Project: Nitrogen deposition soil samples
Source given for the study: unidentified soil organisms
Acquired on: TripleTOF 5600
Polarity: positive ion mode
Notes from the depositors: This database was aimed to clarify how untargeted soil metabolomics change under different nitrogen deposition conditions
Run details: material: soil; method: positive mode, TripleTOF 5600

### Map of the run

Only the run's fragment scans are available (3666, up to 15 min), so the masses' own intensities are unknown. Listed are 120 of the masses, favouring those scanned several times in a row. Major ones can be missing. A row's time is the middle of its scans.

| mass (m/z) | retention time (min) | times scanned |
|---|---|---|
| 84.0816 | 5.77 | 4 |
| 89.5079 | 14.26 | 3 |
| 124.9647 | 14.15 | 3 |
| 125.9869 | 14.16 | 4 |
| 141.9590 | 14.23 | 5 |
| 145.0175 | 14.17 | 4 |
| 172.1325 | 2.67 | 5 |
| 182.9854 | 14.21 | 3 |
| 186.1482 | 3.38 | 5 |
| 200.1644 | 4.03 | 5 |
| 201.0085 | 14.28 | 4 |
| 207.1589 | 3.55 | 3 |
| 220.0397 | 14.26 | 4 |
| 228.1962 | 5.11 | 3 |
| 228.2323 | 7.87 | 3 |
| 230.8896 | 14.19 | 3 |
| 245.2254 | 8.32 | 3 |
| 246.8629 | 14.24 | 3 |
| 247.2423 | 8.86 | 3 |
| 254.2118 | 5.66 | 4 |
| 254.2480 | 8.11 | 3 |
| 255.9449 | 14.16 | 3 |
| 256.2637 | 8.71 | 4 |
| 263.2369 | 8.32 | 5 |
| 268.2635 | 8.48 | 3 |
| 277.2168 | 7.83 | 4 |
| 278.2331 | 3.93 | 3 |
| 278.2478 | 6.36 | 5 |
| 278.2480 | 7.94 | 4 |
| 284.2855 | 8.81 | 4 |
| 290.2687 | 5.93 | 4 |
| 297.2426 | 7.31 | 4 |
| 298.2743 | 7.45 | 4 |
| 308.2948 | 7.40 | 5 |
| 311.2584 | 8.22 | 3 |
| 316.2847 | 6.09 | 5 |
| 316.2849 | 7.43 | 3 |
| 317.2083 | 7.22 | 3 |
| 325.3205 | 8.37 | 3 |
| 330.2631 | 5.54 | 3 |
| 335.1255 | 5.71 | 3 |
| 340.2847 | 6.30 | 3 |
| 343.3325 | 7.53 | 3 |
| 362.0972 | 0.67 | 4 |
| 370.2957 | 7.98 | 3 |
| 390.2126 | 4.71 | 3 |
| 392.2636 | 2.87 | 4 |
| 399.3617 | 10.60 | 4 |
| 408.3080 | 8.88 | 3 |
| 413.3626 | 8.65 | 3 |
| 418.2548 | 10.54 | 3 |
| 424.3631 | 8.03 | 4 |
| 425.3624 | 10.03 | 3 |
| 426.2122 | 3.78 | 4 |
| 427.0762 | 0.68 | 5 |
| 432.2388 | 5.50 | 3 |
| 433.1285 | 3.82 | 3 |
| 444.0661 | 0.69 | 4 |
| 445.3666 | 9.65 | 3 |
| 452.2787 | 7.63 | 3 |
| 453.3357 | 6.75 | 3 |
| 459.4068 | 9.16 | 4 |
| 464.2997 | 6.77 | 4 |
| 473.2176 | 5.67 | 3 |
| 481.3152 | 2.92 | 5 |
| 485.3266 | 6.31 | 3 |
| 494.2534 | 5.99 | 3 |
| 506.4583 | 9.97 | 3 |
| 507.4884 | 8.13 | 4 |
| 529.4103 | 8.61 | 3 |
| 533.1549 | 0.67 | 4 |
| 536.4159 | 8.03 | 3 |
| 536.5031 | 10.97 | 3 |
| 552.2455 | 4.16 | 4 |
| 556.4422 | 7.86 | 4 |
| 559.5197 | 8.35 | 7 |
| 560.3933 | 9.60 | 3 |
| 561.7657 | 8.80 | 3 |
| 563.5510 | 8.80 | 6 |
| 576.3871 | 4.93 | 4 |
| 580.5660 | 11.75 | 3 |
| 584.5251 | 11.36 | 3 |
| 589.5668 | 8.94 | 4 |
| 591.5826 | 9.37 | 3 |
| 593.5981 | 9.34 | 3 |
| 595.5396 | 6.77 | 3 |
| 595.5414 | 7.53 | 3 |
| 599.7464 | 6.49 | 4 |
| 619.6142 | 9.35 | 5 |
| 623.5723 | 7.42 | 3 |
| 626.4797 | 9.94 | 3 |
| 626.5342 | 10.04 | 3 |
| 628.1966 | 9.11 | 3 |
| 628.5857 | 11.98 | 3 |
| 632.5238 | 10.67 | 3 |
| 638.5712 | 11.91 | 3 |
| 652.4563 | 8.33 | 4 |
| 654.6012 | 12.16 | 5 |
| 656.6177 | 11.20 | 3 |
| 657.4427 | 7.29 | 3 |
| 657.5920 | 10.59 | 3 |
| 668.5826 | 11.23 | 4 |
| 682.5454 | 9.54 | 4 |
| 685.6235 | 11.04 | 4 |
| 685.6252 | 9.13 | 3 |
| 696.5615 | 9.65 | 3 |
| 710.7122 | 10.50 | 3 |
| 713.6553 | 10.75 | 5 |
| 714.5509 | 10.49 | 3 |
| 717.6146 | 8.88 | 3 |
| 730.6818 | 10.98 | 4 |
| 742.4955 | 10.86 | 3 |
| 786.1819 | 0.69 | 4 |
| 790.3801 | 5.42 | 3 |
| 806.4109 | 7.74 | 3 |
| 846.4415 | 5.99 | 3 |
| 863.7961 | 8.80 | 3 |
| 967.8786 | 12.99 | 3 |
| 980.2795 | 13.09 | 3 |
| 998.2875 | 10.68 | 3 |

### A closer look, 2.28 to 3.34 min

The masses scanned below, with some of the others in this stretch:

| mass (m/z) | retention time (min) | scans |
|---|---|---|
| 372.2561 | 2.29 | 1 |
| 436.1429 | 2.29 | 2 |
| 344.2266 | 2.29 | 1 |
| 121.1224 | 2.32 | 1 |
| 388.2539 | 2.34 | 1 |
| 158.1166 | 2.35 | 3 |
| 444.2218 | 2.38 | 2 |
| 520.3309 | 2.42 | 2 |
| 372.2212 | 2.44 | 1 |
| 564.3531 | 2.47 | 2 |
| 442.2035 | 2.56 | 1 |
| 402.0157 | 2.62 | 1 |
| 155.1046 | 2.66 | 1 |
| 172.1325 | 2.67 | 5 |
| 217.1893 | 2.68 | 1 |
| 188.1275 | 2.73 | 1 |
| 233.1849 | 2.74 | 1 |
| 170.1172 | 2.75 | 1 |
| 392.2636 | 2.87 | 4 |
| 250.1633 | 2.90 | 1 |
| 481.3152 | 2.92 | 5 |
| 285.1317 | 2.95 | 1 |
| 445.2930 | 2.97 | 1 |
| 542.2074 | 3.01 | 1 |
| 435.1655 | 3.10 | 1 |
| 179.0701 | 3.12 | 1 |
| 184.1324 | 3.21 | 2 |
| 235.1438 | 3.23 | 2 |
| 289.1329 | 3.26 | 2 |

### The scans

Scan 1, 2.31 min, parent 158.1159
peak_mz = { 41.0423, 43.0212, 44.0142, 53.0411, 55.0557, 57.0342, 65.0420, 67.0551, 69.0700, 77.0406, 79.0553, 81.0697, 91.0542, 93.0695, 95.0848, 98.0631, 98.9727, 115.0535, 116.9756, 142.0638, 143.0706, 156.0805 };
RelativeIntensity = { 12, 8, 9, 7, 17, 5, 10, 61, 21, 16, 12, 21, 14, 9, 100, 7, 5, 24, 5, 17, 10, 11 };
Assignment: Small ions: 81.0697 C6H9+, 69.0700 C5H9+.

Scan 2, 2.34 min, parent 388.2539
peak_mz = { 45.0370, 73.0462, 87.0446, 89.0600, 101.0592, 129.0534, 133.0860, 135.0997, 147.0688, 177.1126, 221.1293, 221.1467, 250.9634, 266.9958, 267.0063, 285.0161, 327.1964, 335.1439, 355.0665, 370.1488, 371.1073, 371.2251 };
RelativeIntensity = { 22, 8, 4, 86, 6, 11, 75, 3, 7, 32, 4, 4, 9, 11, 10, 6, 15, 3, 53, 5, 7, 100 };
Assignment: Likely Octaethylene glycol, OCCOCCOCCOCCOCCOCCOCCOCCO (C16H34O9, [M+NH4]+).
Ranked candidates for C16H34O9 [M+NH4]+:
Octaethylene glycol, OCCOCCOCCOCCOCCOCCOCCOCCO (0.77)
none of these (0.23)
Assigned peaks:
371.2251 = C16H35O9+
177.1126 = C8H17O4+
133.0860 = C6H13O3+
101.0592 = C5H9O2+
89.0600 = C4H9O2+

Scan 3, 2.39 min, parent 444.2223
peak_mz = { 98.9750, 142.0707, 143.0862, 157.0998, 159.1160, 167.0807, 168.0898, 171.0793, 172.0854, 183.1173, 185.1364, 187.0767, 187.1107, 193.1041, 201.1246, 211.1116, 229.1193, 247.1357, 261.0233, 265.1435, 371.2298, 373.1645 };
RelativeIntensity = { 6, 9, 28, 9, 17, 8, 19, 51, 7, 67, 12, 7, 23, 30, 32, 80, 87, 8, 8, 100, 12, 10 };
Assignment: Small ions: 143.0862 C11H11+.

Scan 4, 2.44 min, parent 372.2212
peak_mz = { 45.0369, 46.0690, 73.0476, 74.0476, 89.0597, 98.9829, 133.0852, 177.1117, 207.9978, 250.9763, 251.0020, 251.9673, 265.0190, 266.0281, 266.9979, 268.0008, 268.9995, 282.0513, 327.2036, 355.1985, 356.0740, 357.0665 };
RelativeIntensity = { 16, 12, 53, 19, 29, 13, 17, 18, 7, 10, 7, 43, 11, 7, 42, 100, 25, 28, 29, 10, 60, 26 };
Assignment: Likely formula C15H30O9 ([M+NH4]+, ion C15H34NO9+). Some main peaks are unassigned, so the spectrum may be mixed.

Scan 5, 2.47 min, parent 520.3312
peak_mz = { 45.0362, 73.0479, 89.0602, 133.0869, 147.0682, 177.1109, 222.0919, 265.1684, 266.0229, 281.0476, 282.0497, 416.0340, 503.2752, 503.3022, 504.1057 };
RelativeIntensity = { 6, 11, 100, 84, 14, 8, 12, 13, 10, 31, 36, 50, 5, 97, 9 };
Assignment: [M+NH4]+ of C22H46O12; best candidate, uncertain: undecaethylene glycol, OCCOCCOCCOCCOCCOCCOCCOCCOCCOCCOCCO.

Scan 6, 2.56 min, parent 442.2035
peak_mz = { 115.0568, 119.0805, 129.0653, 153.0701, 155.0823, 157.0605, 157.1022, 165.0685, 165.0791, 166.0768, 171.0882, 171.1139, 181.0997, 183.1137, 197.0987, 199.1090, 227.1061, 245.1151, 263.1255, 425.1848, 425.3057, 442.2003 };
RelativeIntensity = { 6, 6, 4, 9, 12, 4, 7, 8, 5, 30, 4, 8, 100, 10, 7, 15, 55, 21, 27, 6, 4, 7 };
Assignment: Tentative composition C19H33NNaO9+. Another ion of the same compound would help confirm this.
Assigned peaks:
442.2003 = C19H33NNaO9+ precursor
263.1255 = C13H20NaO4+
245.1151 = C13H18NaO3+
227.1061 = C15H15O2+
199.1090 = C12H16NaO+
166.0768 = C13H10+•
157.1022 = C12H13+
153.0701 = C12H9+

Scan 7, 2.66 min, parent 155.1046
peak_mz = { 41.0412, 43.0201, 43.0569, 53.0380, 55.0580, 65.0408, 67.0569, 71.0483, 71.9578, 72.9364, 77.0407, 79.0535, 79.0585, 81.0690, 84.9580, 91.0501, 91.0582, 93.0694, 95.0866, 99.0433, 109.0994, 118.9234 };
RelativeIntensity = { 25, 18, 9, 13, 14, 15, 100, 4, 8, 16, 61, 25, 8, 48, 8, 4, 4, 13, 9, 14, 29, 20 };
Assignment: Mass differences fit CH2O2 to 109.0994. Small ions: 93.0694 C7H9+.

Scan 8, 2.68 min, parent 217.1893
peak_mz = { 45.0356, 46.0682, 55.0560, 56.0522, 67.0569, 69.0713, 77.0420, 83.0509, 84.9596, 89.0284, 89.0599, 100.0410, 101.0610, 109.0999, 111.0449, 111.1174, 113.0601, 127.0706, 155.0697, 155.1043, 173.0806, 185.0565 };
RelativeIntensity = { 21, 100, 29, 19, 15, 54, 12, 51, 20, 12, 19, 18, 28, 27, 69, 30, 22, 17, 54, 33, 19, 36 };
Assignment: Small ions: 89.0599 C4H9O2+. Possible markers: 89.0599 (polyethylene glycol unit).

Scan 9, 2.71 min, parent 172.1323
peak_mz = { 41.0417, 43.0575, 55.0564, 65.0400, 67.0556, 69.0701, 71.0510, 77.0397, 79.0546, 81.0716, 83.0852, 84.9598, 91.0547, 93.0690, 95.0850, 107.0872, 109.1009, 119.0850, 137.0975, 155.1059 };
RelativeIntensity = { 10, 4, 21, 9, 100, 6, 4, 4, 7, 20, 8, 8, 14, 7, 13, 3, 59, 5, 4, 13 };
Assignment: Ion formula C9H18NO2+; adduct and structure open. This scan alone may not settle the call.

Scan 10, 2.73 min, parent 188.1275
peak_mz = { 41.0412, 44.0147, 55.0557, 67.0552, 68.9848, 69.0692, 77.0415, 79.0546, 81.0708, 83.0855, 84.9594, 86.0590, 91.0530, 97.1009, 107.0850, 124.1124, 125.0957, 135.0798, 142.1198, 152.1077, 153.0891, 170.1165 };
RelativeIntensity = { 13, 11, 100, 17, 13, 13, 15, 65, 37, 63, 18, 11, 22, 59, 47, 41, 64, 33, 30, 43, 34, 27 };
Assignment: Likely formula C9H17NO3 ([M+H]+, ion C9H18NO3+). Class: Fatty Acyls.
Ranked candidates for C9H17NO3 [M+H]+:
9-amino-9-oxononanoic acid, NC(=O)CCCCCCCC(=O)O (0.41)
none of these (0.59)
Assigned peaks:
170.1165 = C9H16NO2+
152.1077 = C9H14NO+
135.0798 = C9H11O+
125.0957 = C8H13O+
124.1124 = C8H14N+
107.0850 = C8H11+
97.1009 = C7H13+
91.0530 = C7H7+
86.0590 = C4H8NO+
83.0855 = C6H11+
81.0708 = C6H9+
79.0546 = C6H7+
69.0692 = C5H9+
67.0552 = C5H7+

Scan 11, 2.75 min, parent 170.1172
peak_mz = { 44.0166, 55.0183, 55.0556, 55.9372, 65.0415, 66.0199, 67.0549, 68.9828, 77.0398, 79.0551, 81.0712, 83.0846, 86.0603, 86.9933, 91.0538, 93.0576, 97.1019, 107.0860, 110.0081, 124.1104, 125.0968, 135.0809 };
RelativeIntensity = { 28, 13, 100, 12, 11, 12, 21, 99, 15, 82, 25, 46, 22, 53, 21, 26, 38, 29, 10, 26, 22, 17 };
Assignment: Elutes with scan 10, and the two masses fit one molecule, C9H17NO3, as [M+H]+ there and [M+H-H2O]+ here. The ion is then C9H16NO2+.

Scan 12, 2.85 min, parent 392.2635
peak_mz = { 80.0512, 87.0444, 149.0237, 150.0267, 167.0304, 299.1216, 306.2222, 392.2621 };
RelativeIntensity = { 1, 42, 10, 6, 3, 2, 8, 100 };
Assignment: Small ions: 87.0444 C4H7O2+. Tentative formulas, best first: C19H38NO7+ 0.48.

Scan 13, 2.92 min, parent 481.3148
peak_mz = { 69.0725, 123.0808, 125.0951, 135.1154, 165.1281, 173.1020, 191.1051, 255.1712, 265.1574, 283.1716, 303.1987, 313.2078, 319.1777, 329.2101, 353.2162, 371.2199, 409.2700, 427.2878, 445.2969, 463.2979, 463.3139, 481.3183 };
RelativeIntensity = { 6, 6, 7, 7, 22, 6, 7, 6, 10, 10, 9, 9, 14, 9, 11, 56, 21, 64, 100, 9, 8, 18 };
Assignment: Small ions: 173.1020 C6H13N4O2+, 165.1281 C11H17O+.

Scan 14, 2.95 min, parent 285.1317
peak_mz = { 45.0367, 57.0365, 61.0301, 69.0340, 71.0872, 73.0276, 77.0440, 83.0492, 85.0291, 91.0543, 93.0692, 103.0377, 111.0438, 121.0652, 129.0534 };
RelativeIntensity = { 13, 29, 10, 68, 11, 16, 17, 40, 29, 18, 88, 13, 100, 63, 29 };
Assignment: Likely formula C14H20O6 ([M+H]+, ion C14H21O6+).
Ranked candidates for C14H20O6 [M+H]+:
Cc1ccc(C2OCC(O)C(C(O)C(O)CO)O2)cc1 (0.11)
Cc1ccc(C2OC(CO)C(O)C(C(O)CO)O2)cc1 (0.09)
OCC(O)C1OCc2ccccc2COC1C(O)CO (0.06)
none of these (0.74)
Assigned peaks:
129.0534 = C6H9O3+
121.0652 = C8H9O+
111.0438 = C6H7O2+
93.0692 = C7H9+
91.0543 = C7H7+
85.0291 = C4H5O2+
83.0492 = C5H7O+
73.0276 = C3H5O2+
69.0340 = C4H5O+

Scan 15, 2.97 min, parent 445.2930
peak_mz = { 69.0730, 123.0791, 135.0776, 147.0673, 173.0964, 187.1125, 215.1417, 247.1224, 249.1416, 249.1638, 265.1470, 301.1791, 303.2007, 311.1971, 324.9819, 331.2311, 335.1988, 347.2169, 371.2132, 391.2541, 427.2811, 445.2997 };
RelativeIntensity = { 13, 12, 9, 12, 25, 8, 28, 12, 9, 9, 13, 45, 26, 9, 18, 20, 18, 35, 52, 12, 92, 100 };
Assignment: Mass differences fit H2O to 427.2811.

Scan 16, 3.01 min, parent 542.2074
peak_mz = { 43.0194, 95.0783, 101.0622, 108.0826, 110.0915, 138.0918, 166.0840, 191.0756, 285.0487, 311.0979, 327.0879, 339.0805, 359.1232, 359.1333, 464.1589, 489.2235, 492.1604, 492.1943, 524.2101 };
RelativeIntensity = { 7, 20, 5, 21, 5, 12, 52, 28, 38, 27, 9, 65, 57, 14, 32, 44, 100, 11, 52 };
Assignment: Mass differences fit C6H6 to 464.1589. Tentative formulas, best first: C29H31F3N3O2S+ 0.51. If right, neutral C29H30F3N3O2S, [M+H]+. If C29H31F3N3O2S+: fragments: 166.0840 C7H11F3N+, 108.0826 C4H11FNO+.

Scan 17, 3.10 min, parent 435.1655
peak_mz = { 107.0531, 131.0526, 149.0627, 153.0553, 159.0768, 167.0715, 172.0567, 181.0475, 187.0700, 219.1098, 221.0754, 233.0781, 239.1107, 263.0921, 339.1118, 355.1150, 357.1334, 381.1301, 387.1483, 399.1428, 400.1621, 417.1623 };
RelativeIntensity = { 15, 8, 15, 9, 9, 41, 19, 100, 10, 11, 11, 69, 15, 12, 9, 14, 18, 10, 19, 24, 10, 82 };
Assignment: Ion formula C22H27O9+; adduct and structure open. This scan alone may not settle the call. Some main peaks are unassigned, so the spectrum may be mixed.

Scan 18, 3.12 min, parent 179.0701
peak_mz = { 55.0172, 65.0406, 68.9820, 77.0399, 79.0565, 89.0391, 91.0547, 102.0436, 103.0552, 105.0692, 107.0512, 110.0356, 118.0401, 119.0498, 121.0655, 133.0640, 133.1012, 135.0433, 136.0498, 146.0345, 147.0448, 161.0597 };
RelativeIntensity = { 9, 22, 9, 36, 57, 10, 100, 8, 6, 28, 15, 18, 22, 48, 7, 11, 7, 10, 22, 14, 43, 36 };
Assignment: Likely formula C10H10O3 ([M+H]+, ion C10H11O3+).
Ranked candidates for C10H10O3 [M+H]+:
Coniferyl aldehyde, COc1cc(C=CC=O)ccc1O (0.12)
3-(3-hydroxy-4-methoxyphenyl)prop-2-enal, COc1ccc(C=CC=O)cc1O (0.08)
7-methoxy-2H-chromen-8-ol, COc1ccc2c(c1O)OCC=C2 (0.03)
none of these (0.77)
Assigned peaks:
161.0597 = C10H9O2+
147.0448 = C9H7O2+
135.0433 = C8H7O2+
133.0640 = C9H9O+
121.0655 = C8H9O+
119.0498 = C8H7O+
118.0401 = C8H6O+•
110.0356 = C6H6O2+•
105.0692 = C8H9+
103.0552 = C8H7+
91.0547 = C7H7+
89.0391 = C7H5+
55.0172 = C3H3O+

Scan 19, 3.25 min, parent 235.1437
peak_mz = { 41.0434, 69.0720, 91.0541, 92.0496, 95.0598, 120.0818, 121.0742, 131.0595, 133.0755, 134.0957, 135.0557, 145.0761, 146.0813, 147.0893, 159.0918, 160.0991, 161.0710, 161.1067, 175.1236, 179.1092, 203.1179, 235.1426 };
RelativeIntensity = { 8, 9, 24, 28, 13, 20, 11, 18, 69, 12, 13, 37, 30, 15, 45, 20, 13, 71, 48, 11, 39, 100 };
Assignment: [M+H]+ of C13H18N2O2; best candidate, uncertain: Fungerin, COC(=O)C=Cc1ncn(C)c1CC=C(C)C.
Ranked candidates for C13H18N2O2 [M+H]+:
Fungerin, COC(=O)C=Cc1ncn(C)c1CC=C(C)C (0.53)
COC(=O)C1CC(C)=C(C)CC1c1cnc[nH]1 (0.03)
none of these (0.44)
Assigned peaks:
235.1426 = C13H19N2O2+ precursor
203.1179 = C12H15N2O+
175.1236 = C11H15N2+
161.1067 = C10H13N2+
161.0710 = C9H9N2O+
160.0991 = C10H12N2+•
159.0918 = C10H11N2+
145.0761 = C9H9N2+
135.0557 = C7H7N2O+
134.0957 = C9H12N+
133.0755 = C8H9N2+
131.0595 = C8H7N2+
120.0818 = C8H10N+
95.0598 = C5H7N2+
92.0496 = C6H6N+
91.0541 = C7H7+

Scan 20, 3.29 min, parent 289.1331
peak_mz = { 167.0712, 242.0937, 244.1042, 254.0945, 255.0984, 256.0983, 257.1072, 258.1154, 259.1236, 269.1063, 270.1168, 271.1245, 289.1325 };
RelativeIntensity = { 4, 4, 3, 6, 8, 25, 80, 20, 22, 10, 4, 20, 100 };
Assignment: Likely formula C19H16N2O ([M+H]+, ion C19H17N2O+).
Assigned peaks:
289.1325 = C19H17N2O+ precursor
271.1245 = C19H15N2+
259.1236 = C18H15N2+
258.1154 = C18H14N2+•
257.1072 = C18H13N2+
256.0983 = C18H12N2+•
254.0945 = C19H12N+

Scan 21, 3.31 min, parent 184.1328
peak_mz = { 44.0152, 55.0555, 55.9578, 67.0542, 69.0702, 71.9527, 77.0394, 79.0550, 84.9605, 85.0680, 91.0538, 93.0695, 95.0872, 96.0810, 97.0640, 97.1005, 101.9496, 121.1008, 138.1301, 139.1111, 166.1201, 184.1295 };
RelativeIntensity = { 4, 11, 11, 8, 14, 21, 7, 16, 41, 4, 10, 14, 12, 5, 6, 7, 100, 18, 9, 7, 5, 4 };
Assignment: Ion formula C10H18NO2+; adduct and structure open. Some main peaks are unassigned, so the spectrum may be mixed.

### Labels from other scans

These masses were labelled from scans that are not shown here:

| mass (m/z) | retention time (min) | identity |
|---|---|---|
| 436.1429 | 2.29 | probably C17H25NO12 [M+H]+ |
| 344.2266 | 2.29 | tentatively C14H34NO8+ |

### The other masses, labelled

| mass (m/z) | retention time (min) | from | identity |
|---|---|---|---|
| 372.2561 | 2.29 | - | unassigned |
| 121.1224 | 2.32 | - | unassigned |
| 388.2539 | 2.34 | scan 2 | likely Octaethylene glycol, C16H34O9 [M+NH4]+, usually a lab contaminant |
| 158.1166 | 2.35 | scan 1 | unassigned |
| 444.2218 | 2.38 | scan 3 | unassigned |
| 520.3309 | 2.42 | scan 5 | tentatively undecaethylene glycol, C22H46O12 [M+NH4]+, usually a lab contaminant |
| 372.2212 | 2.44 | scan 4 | probably C15H30O9 [M+NH4]+ (the spectrum may be mixed) |
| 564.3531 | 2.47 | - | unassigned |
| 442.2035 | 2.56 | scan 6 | tentatively C19H33NNaO9+ |
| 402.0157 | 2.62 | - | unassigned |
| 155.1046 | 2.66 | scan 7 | unassigned |
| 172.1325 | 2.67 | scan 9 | probably C9H18NO2+ |
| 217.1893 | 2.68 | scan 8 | unassigned |
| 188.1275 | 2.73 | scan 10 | probably C9H17NO3 [M+H]+ |
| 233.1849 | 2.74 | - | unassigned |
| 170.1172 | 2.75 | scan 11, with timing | probably [M+H-H2O]+ of the molecule that gives 188.1275 (C9H17NO3) |
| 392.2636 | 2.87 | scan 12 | unassigned |
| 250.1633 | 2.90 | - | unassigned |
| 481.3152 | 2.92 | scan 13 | unassigned |
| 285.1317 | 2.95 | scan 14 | probably C14H20O6 [M+H]+ |
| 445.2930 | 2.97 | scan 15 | unassigned |
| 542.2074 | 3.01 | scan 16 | unassigned |
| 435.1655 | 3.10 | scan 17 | probably C22H27O9+ (the spectrum may be mixed) |
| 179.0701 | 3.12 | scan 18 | probably C10H10O3 [M+H]+ |
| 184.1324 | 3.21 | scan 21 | probably C10H18NO2+ (the spectrum may be mixed) |
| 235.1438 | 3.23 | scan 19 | tentatively Fungerin, C13H18N2O2 [M+H]+ |
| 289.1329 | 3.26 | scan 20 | probably C19H16N2O [M+H]+ |

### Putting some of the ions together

- At 2.73 min, 2 masses probably come from one molecule, C9H17NO3: 188.1275 [M+H]+ and 170.1172 [M+H-H2O]+.